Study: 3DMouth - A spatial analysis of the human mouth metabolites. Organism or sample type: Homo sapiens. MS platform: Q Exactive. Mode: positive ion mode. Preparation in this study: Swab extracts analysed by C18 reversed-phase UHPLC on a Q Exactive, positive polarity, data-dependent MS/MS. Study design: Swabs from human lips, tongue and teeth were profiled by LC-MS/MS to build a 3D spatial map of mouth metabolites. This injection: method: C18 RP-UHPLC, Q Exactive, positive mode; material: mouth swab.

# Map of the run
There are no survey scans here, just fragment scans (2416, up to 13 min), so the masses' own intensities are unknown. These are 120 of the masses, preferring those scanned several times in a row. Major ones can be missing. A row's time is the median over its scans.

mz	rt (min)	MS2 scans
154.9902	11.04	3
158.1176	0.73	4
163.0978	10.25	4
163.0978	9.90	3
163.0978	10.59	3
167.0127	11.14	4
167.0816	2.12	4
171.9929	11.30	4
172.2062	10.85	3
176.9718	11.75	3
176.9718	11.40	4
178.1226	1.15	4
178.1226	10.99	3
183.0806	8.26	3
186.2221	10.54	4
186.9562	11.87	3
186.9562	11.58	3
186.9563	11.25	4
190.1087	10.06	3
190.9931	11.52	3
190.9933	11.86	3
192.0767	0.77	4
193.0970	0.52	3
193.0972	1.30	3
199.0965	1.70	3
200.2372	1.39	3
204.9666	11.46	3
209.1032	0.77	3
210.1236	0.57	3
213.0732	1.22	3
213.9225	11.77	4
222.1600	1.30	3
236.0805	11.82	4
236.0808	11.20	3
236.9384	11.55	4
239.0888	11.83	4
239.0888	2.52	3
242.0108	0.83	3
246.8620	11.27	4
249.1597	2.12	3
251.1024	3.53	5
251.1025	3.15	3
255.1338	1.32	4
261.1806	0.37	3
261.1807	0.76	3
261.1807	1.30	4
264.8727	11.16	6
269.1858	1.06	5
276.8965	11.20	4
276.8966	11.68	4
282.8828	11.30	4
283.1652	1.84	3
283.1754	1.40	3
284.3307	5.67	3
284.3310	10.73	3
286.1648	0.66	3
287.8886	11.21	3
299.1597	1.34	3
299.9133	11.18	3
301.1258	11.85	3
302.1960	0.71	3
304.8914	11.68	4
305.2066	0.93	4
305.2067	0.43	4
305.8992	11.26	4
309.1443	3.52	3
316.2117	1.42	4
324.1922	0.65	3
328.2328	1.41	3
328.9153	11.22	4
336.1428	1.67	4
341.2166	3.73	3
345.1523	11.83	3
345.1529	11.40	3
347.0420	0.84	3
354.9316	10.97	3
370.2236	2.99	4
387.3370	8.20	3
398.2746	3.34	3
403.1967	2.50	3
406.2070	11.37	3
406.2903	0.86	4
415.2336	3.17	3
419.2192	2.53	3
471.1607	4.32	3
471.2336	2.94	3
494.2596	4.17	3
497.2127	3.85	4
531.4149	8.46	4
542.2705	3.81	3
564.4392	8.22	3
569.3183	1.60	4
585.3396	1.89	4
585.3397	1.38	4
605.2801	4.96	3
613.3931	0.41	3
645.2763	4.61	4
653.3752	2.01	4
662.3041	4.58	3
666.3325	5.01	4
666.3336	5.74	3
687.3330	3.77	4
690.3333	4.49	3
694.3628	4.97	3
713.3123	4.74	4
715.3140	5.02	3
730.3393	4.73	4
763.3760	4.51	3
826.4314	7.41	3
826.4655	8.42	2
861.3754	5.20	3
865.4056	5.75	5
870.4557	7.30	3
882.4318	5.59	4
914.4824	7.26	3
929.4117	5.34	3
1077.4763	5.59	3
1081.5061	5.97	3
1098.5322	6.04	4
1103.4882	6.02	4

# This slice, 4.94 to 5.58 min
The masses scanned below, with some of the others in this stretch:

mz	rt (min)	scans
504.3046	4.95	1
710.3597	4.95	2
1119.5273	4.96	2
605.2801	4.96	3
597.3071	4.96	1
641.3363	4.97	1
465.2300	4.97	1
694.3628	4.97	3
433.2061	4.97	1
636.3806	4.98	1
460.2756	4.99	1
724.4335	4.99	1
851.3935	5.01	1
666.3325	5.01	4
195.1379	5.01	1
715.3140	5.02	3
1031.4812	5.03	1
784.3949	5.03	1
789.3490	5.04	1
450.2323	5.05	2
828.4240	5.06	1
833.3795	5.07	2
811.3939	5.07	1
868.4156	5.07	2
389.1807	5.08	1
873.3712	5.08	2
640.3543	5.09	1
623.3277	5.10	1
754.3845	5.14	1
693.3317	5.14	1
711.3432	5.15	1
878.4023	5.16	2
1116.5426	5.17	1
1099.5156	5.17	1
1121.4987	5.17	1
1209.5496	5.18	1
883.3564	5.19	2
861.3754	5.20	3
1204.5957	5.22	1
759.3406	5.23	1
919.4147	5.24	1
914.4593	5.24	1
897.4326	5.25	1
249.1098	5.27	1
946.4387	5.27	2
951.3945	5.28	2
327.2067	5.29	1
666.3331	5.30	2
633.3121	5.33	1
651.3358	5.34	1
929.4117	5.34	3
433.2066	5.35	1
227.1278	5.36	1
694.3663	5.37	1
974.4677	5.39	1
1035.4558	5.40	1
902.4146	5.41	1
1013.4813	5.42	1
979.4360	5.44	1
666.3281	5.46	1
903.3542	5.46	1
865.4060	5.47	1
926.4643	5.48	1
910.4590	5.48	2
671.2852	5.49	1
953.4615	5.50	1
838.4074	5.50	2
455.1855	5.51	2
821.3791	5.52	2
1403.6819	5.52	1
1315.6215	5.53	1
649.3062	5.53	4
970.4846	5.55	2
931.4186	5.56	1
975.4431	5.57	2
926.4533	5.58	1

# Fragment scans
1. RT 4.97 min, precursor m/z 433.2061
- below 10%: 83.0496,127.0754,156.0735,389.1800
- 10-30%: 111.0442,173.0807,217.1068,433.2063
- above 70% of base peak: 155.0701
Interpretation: Tentatively 1,4,7,14,17,20-hexaoxacyclohexacosane-8,13,21,26-tetrone, O=C1CCCCC(=O)OCCOCCOC(=O)CCCCC(=O)OCCOCCO1 (C20H32O10, [M+H]+). Likely class: Carboxylic acids and derivatives.
Peak formulas, by exact mass:
433.2063: precursor
389.1800: C18H29O9+
217.1068: C10H17O5+
127.0754: C7H11O2+
111.0442: C6H7O2+
83.0496: C5H7O+
Chance of each structure for C20H32O10 [M+H]+:
1,4,7,14,17,20-hexaoxacyclohexacosane-8,13,21,26-tetrone, O=C1CCCCC(=O)OCCOCCOC(=O)CCCCC(=O)OCCOCCO1: 0.67
other: 0.33

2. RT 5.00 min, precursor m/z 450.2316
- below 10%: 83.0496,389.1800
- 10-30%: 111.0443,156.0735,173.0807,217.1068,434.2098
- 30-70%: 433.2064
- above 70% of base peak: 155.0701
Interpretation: [M+NH4]+ of C20H32O10, probably 1,4,7,14,17,20-hexaoxacyclohexacosane-8,13,21,26-tetrone, O=C1CCCCC(=O)OCCOCCOC(=O)CCCCC(=O)OCCOCCO1. Likely class: Carboxylic acids and derivatives.
Peak formulas, by exact mass:
433.2064: C20H33O10+
389.1800: C18H29O9+
217.1068: C10H17O5+
111.0443: C6H7O2+
83.0496: C5H7O+
Chance of each structure for C20H32O10 [M+NH4]+:
1,4,7,14,17,20-hexaoxacyclohexacosane-8,13,21,26-tetrone, O=C1CCCCC(=O)OCCOCCOC(=O)CCCCC(=O)OCCOCCO1: 0.74
other: 0.26

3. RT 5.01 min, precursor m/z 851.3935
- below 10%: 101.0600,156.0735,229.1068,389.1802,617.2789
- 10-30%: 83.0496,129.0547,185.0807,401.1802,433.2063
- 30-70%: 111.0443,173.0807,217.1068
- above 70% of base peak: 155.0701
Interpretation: Ion formula probably C39H63O20+.
Peak formulas, by exact mass:
617.2789: C29H45O14+
401.1802: C19H29O9+
389.1802: C18H29O9+
229.1068: C11H17O5+
217.1068: C10H17O5+
185.0807: C9H13O4+
129.0547: C6H9O3+
111.0443: C6H7O2+
101.0600: C5H9O2+
83.0496: C5H7O+

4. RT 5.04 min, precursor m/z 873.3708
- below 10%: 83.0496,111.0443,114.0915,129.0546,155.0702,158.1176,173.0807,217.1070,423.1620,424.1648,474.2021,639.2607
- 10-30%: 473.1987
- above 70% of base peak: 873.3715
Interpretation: Ion formula probably C39H62NaO20+. Another ion of the same compound would help confirm this.
Peak formulas, by exact mass:
873.3715: precursor
129.0546: C6H9O3+
111.0443: C6H7O2+
83.0496: C5H7O+

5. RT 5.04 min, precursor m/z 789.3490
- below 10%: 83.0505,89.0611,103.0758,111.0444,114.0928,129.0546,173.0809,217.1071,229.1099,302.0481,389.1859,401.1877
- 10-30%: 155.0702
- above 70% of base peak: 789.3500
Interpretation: Small ions: 114.0928 C6H12NO+, 89.0611 C4H9O2+, 83.0505 C5H7O+.

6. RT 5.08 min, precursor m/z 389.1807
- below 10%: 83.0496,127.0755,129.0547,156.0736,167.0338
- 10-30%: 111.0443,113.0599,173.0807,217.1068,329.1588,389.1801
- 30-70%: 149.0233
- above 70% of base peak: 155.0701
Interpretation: Tentatively 1,4,7,14,17-pentaoxacyclotricosane-8,13,18,23-tetrone, O=C1CCCCC(=O)OCCOC(=O)CCCCC(=O)OCCOCCO1 (C18H28O9, [M+H]+).
Peak formulas, by exact mass:
389.1801: precursor
329.1588: C16H25O7+
217.1068: C10H17O5+
167.0338: C8H7O4+
149.0233: C8H5O3+
129.0547: C6H9O3+
127.0755: C7H11O2+
113.0599: C6H9O2+
111.0443: C6H7O2+
83.0496: C5H7O+
Chance of each structure for C18H28O9 [M+H]+:
1,4,7,14,17-pentaoxacyclotricosane-8,13,18,23-tetrone, O=C1CCCCC(=O)OCCOC(=O)CCCCC(=O)OCCOCCO1: 0.65
other: 0.35

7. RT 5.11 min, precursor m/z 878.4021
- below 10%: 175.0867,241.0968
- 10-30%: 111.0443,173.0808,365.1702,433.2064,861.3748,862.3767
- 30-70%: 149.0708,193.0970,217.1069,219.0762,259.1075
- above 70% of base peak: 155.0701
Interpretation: Ion formula probably C41H60N5O16+.
Peak formulas, by exact mass:
862.3767: C40H56N5O16+
861.3748: C41H57N4O16+
259.1075: C14H15N2O3+
241.0968: C14H13N2O2+
219.0762: C11H11N2O3+
193.0970: C10H13N2O2+
149.0708: C8H9N2O+
111.0443: C6H7O2+

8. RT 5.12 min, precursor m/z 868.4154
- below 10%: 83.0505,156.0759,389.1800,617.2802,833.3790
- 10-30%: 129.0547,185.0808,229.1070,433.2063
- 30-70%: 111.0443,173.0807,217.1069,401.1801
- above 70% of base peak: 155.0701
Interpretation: Ion formula probably C39H66NO20+.
Peak formulas, by exact mass:
833.3790: C39H61O19+
617.2802: C29H45O14+
401.1801: C19H29O9+
389.1800: C18H29O9+
229.1070: C11H17O5+
217.1069: C10H17O5+
185.0808: C9H13O4+
129.0547: C6H9O3+
111.0443: C6H7O2+
83.0505: C5H7O+

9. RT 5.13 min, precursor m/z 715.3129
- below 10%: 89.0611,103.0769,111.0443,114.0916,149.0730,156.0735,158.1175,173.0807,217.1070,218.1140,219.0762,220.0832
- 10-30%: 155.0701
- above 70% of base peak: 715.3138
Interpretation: Ion C32H52NaO16+, likely [M+Na]+ of C32H52O16; structure open. Likely class: Carboxylic acids and derivatives. Another ion of the same compound would help confirm this.
Peak formulas, by exact mass:
715.3138: precursor
111.0443: C6H7O2+
103.0769: C5H11O2+
89.0611: C4H9O2+

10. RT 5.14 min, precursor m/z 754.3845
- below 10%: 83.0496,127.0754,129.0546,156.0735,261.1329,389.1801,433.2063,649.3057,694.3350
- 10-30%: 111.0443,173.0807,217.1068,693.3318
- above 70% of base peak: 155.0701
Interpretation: Ion C34H60NO17+, likely [M+NH4]+ of C34H56O17; structure open.
Peak formulas, by exact mass:
693.3318: C32H53O16+
649.3057: C30H49O15+
433.2063: C20H33O10+
389.1801: C18H29O9+
261.1329: C12H21O6+
217.1068: C10H17O5+
129.0546: C6H9O3+
127.0754: C7H11O2+
111.0443: C6H7O2+
83.0496: C5H7O+

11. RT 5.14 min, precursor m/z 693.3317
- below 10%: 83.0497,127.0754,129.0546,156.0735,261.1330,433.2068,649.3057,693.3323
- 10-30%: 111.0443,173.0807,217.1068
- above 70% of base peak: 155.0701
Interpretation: Ion C32H53O16+, likely [M+H]+ of C32H52O16; structure open.
Peak formulas, by exact mass:
693.3323: precursor
649.3057: C30H49O15+
433.2068: C20H33O10+
261.1330: C12H21O6+
217.1068: C10H17O5+
129.0546: C6H9O3+
127.0754: C7H11O2+
111.0443: C6H7O2+
83.0497: C5H7O+

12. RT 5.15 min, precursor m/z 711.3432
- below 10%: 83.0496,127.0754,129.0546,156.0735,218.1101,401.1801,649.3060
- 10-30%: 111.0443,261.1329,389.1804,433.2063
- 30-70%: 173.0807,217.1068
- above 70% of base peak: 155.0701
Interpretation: Ion formula probably C32H55O17+.
Peak formulas, by exact mass:
649.3060: C30H49O15+
433.2063: C20H33O10+
401.1801: C19H29O9+
389.1804: C18H29O9+
261.1329: C12H21O6+
217.1068: C10H17O5+
129.0546: C6H9O3+
127.0754: C7H11O2+
111.0443: C6H7O2+
83.0496: C5H7O+

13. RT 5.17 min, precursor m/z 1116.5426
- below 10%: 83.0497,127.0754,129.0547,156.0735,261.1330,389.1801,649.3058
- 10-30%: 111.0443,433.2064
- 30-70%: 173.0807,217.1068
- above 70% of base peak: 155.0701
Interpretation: Ion formula probably C50H86NO26+.
Peak formulas, by exact mass:
649.3058: C30H49O15+
389.1801: C18H29O9+
261.1330: C12H21O6+
217.1068: C10H17O5+
129.0547: C6H9O3+
127.0754: C7H11O2+
111.0443: C6H7O2+
83.0497: C5H7O+

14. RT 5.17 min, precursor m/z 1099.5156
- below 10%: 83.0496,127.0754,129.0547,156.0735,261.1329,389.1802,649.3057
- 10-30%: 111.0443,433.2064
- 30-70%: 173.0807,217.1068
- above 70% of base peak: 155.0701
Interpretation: Ion formula probably C50H83O26+.
Peak formulas, by exact mass:
649.3057: C30H49O15+
389.1802: C18H29O9+
261.1329: C12H21O6+
217.1068: C10H17O5+
129.0547: C6H9O3+
127.0754: C7H11O2+
111.0443: C6H7O2+
83.0496: C5H7O+

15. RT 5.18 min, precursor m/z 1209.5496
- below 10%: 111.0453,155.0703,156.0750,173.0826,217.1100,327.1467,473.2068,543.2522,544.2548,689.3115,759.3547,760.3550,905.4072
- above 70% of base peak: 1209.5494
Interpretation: Ion formula probably C56H89O28+. Another ion of the same compound would help confirm this.
Peak formulas, by exact mass:
1209.5494: precursor
473.2068: C22H33O11+
327.1467: C16H23O7+
111.0453: C6H7O2+

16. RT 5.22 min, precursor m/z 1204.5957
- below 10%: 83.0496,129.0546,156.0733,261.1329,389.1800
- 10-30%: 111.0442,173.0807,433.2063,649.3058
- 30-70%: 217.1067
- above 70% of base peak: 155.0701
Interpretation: Ion C54H94NO28+, likely [M+NH4]+ of C54H90O28; structure open.
Peak formulas, by exact mass:
389.1800: C18H29O9+
261.1329: C12H21O6+
217.1067: C10H17O5+
129.0546: C6H9O3+
111.0442: C6H7O2+
83.0496: C5H7O+

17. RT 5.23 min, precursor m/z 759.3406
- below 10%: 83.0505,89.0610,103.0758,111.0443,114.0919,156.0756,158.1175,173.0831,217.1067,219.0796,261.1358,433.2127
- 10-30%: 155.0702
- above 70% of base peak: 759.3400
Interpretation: Ion C34H56NaO17+, likely [M+Na]+ of C34H56O17; structure open. Another ion of the same compound would help confirm this.
Peak formulas, by exact mass:
759.3400: precursor
261.1358: C12H21O6+
111.0443: C6H7O2+
103.0758: C5H11O2+
89.0610: C4H9O2+
83.0505: C5H7O+

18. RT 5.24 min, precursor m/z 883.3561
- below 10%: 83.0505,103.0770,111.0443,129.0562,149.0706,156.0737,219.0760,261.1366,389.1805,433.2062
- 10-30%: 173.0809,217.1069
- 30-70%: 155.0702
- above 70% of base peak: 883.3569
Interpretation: Small ions: 103.0770 C5H11O2+, 83.0505 C5H7O+.

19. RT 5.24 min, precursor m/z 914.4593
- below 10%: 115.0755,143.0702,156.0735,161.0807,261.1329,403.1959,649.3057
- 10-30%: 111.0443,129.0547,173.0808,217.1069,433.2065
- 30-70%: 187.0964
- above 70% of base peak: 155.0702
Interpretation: Ion C41H72NO21+, likely [M+NH4]+ of C41H68O21; structure open.
Peak formulas, by exact mass:
649.3057: C30H49O15+
403.1959: C19H31O9+
261.1329: C12H21O6+
217.1069: C10H17O5+
187.0964: C9H15O4+
161.0807: C7H13O4+
143.0702: C7H11O3+
129.0547: C6H9O3+
115.0755: C6H11O2+
111.0443: C6H7O2+

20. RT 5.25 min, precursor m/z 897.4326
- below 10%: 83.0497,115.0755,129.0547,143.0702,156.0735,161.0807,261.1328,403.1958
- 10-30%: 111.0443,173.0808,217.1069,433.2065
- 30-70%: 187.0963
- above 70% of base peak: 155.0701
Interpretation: Comes out with scan 19, and together they fit one molecule, C41H68O21, as [M+NH4]+ there and [M+H]+ here. The ion is then C41H69O21+.
Peak formulas, by exact mass:
403.1958: C19H31O9+
261.1328: C12H21O6+
217.1069: C10H17O5+
187.0963: C9H15O4+
161.0807: C7H13O4+
143.0702: C7H11O3+
129.0547: C6H9O3+
115.0755: C6H11O2+
111.0443: C6H7O2+
83.0497: C5H7O+

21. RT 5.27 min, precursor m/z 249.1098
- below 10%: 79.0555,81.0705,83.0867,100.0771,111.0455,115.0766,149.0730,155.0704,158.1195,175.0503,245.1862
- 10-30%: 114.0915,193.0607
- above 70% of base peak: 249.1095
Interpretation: Ion formula probably C12H18NaO4+. A better scan would help confirm this.

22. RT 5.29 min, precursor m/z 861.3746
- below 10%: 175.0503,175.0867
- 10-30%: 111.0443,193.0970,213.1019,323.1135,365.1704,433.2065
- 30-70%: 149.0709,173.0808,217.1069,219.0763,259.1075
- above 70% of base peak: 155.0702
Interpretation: Unassigned.

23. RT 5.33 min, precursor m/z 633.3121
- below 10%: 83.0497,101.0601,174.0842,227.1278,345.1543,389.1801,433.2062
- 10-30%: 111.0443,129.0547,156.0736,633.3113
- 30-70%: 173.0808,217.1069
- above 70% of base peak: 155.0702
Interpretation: Ion formula probably C30H49O14+.
Peak formulas, by exact mass:
633.3113: precursor
433.2062: C20H33O10+
389.1801: C18H29O9+
345.1543: C16H25O8+
227.1278: C12H19O4+
217.1069: C10H17O5+
129.0547: C6H9O3+
111.0443: C6H7O2+
101.0601: C5H9O2+
83.0497: C5H7O+

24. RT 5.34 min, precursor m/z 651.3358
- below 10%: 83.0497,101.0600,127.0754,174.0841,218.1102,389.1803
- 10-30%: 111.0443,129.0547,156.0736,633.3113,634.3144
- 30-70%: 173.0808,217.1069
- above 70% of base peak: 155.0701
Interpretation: Ion formula probably C30H52NO14+. The selected precursor is its M+1 isotope peak.

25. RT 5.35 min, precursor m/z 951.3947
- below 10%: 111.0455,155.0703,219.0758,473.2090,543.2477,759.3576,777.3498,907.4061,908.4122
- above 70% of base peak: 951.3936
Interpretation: Precursor loses CO2 to 907.4061. Small ions: 111.0455 C6H7O2+.

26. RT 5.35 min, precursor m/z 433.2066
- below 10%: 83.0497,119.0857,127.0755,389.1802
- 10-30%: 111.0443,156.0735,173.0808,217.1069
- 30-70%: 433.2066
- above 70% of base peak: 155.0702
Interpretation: Tentatively 1,4,7,14,17,20-hexaoxacyclohexacosane-8,13,21,26-tetrone, O=C1CCCCC(=O)OCCOCCOC(=O)CCCCC(=O)OCCOCCO1 (C20H32O10, [M+H]+).
Peak formulas, by exact mass:
433.2066: precursor
389.1802: C18H29O9+
217.1069: C10H17O5+
127.0755: C7H11O2+
119.0857: C9H11+
111.0443: C6H7O2+
83.0497: C5H7O+
Chance of each structure for C20H32O10 [M+H]+:
1,4,7,14,17,20-hexaoxacyclohexacosane-8,13,21,26-tetrone, O=C1CCCCC(=O)OCCOCCOC(=O)CCCCC(=O)OCCOCCO1: 0.67
other: 0.33

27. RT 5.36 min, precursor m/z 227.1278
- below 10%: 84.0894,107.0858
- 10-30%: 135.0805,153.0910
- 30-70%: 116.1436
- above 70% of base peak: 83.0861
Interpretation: Tentatively 1,6-Bis(acryloyloxy)hexane, C=CC(=O)OCCCCCCOC(=O)C=C (C12H18O4, [M+H]+).
Peak formulas, by exact mass:
153.0910: C9H13O2+
135.0805: C9H11O+
107.0858: C8H11+
83.0861: C6H11+
Chance of each structure for C12H18O4 [M+H]+:
1,6-Bis(acryloyloxy)hexane, C=CC(=O)OCCCCCCOC(=O)C=C: 0.60
other: 0.40

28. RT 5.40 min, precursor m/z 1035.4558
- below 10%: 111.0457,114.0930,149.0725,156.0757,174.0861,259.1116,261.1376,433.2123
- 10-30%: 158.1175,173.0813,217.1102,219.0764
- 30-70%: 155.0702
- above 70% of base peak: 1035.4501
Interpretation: Small ions: 114.0930 C6H12NO+, 111.0457 C6H7O2+.

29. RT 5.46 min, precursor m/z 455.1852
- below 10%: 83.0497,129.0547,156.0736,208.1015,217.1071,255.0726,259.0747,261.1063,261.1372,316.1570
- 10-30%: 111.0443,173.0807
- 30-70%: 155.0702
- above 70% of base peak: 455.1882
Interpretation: Tentatively Lactone G (AA-DEG), O=C1CCCCC(=O)OCCOCCO1 (C10H16O5, [2M+Na]+). Another ion of the same compound would help confirm this.
Peak formulas, by exact mass:
455.1882: precursor
255.0726: C8H15O9+
129.0547: C6H9O3+
111.0443: C6H7O2+
83.0497: C5H7O+

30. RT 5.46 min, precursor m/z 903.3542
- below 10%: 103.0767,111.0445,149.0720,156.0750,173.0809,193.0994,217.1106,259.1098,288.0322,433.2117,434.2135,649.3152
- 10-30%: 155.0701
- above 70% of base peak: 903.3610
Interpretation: Ion formula probably C40H64KO20+. Another ion of the same compound would help confirm this.
Peak formulas, by exact mass:
903.3610: precursor
649.3152: C29H54KO13+
193.0994: C10H18KO+
149.0720: C8H14K+
111.0445: C6H7O2+
103.0767: C5H11O2+

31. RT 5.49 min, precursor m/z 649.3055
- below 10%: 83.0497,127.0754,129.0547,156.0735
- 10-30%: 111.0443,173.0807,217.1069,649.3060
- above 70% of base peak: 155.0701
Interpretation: Ion formula probably C30H49O15+.
Peak formulas, by exact mass:
649.3060: precursor
217.1069: C10H17O5+
129.0547: C6H9O3+
127.0754: C7H11O2+
111.0443: C6H7O2+
83.0497: C5H7O+
Chance of each structure for C30H48O15 [M+H]+:
O=C1CCCCC(=O)OCCOCCOC(=O)CCCCC(=O)OCCOCCOC(=O)CCCCC(=O)OCCOCCO1 (in silico): 0.22
other: 0.78

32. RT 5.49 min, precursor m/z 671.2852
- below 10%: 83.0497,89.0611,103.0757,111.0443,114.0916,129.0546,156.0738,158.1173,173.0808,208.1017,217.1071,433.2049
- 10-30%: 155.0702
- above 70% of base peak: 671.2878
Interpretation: Ion C30H48NaO15+, likely [M+Na]+ of C30H48O15; structure open. Another ion of the same compound would help confirm this.
Peak formulas, by exact mass:
671.2878: precursor
129.0546: C6H9O3+
111.0443: C6H7O2+
103.0757: C5H11O2+
89.0611: C4H9O2+
83.0497: C5H7O+

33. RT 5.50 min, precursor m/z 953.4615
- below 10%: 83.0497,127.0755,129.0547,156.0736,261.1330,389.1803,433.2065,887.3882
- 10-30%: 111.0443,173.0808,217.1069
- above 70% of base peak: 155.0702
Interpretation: Ion formula probably C44H73O22+. Another ion of the same compound would help confirm this.
Peak formulas, by exact mass:
887.3882: C42H63O20+
389.1803: C18H29O9+
261.1330: C12H21O6+
217.1069: C10H17O5+
129.0547: C6H9O3+
127.0755: C7H11O2+
111.0443: C6H7O2+
83.0497: C5H7O+

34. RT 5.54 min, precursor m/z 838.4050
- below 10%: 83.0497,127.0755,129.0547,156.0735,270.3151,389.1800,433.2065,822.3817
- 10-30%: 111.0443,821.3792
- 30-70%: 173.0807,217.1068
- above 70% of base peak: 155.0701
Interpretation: Ion C38H64NO19+, likely [M+NH4]+ of C38H60O19; structure open.
Peak formulas, by exact mass:
822.3817: C37H60NO19+
821.3792: C38H61O19+
389.1800: C18H29O9+
270.3151: C18H40N+
217.1068: C10H17O5+
129.0547: C6H9O3+
127.0755: C7H11O2+
111.0443: C6H7O2+
83.0497: C5H7O+

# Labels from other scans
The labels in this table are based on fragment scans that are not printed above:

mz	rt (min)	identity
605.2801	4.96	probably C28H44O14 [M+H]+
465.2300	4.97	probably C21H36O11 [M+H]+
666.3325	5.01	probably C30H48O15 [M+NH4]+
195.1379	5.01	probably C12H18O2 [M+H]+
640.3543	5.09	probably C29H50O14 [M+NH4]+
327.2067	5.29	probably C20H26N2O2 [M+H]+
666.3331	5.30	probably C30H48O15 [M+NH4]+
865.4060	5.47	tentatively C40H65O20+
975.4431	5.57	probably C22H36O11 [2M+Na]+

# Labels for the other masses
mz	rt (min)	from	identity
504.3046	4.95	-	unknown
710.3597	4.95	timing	probably [M+NH4]+ of the molecule that gives 715.3140 (C32H52O16)
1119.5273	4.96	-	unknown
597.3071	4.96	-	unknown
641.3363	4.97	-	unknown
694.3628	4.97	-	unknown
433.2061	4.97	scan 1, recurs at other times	tentatively 1,4,7,14,17,20-hexaoxacyclohexacosane-8,13,21,26-tetrone, C20H32O10 [M+H]+, usually a lab contaminant (perhaps background, or a peak's tail)
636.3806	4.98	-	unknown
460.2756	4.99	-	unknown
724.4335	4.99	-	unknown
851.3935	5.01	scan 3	tentatively C39H63O20+
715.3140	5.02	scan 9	probably C32H52O16 [M+Na]+
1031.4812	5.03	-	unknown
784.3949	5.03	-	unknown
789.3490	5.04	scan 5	unknown
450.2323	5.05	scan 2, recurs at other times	likely 1,4,7,14,17,20-hexaoxacyclohexacosane-8,13,21,26-tetrone, C20H32O10 [M+NH4]+, usually a lab contaminant (perhaps background, or a peak's tail)
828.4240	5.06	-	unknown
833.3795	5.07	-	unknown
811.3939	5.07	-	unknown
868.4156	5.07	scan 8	tentatively C39H66NO20+
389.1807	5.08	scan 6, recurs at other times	tentatively 1,4,7,14,17-pentaoxacyclotricosane-8,13,18,23-tetrone, C18H28O9 [M+H]+, usually a lab contaminant (perhaps background, or a peak's tail)
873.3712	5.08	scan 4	tentatively C39H62NaO20+
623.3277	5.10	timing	probably [M+H]+ of the molecule that gives 640.3543 (C29H50O14)
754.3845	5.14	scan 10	probably C34H56O17 [M+NH4]+
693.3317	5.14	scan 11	probably C32H52O16 [M+H]+
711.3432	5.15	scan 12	tentatively C32H55O17+
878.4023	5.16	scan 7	tentatively C41H60N5O16+
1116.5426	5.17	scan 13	tentatively C50H86NO26+
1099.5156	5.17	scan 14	tentatively C50H83O26+
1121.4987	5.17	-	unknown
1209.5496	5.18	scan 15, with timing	tentatively C56H89O28+, though it may just be [M+Na]+ of the molecule that gives 1204.5957 (C54H90O28)
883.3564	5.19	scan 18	unknown
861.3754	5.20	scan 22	unknown
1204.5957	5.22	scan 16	probably C54H90O28 [M+NH4]+
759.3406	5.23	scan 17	probably C34H56O17 [M+Na]+
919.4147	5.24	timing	probably [M+Na]+ of the molecule that gives 914.4593 (C41H68O21)
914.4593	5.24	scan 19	probably C41H68O21 [M+NH4]+
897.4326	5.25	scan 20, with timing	probably [M+H]+ of the molecule that gives 914.4593 (C41H68O21)
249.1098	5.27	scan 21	tentatively C12H18NaO4+
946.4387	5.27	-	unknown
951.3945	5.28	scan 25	unknown
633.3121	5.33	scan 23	tentatively C30H49O14+
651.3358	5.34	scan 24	perhaps an isotope peak of C30H52NO14+
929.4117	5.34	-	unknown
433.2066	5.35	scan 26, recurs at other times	tentatively 1,4,7,14,17,20-hexaoxacyclohexacosane-8,13,21,26-tetrone, C20H32O10 [M+H]+, usually a lab contaminant (perhaps background, or a peak's tail)
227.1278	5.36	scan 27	tentatively 1,6-Bis(acryloyloxy)hexane, C12H18O4 [M+H]+, usually a lab contaminant
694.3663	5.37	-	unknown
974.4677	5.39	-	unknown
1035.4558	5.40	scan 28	unknown
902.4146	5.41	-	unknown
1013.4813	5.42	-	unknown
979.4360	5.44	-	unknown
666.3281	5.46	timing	probably [M+NH4]+ of the molecule that gives 671.2852 (C30H48O15)
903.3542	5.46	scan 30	tentatively C40H64KO20+
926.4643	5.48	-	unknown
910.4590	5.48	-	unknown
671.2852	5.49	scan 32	probably C30H48O15 [M+Na]+
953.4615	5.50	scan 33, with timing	probably [2M+H]+ of the molecule that gives 975.4431 (C22H36O11)
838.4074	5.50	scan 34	probably C38H60O19 [M+NH4]+
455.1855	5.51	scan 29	tentatively Lactone G (AA-DEG), C10H16O5 [2M+Na]+, usually a lab contaminant
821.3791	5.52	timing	probably [M+H]+ of the molecule that gives 838.4074 (C38H60O19)
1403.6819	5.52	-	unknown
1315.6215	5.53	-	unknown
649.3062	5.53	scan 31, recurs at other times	tentatively C30H49O15+ (perhaps background, or a peak's tail)
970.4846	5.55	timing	probably [2M+NH4]+ of the molecule that gives 975.4431 (C22H36O11)
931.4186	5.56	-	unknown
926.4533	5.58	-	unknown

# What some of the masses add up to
- At 5.02 min, 2 masses probably come from one molecule, C32H52O16: 715.3140 [M+Na]+ and 710.3597 [M+NH4]+.
- At 5.09 min, 2 masses probably come from one molecule, C29H50O14: 640.3543 [M+NH4]+ and 623.3277 [M+H]+.
- At 5.24 min, 3 masses probably come from one molecule, C41H68O21: 914.4593 [M+NH4]+, 897.4326 [M+H]+ and 919.4147 [M+Na]+.
- At 5.49 min, 2 masses probably come from one molecule, C30H48O15: 671.2852 [M+Na]+ and 666.3281 [M+NH4]+.
- At 5.50 min, 2 masses probably come from one molecule, C38H60O19: 838.4074 [M+NH4]+ and 821.3791 [M+H]+.
- At 5.57 min, 3 masses probably come from one molecule, C22H36O11: 975.4431 [2M+Na]+, 953.4615 [2M+H]+ and 970.4846 [2M+NH4]+.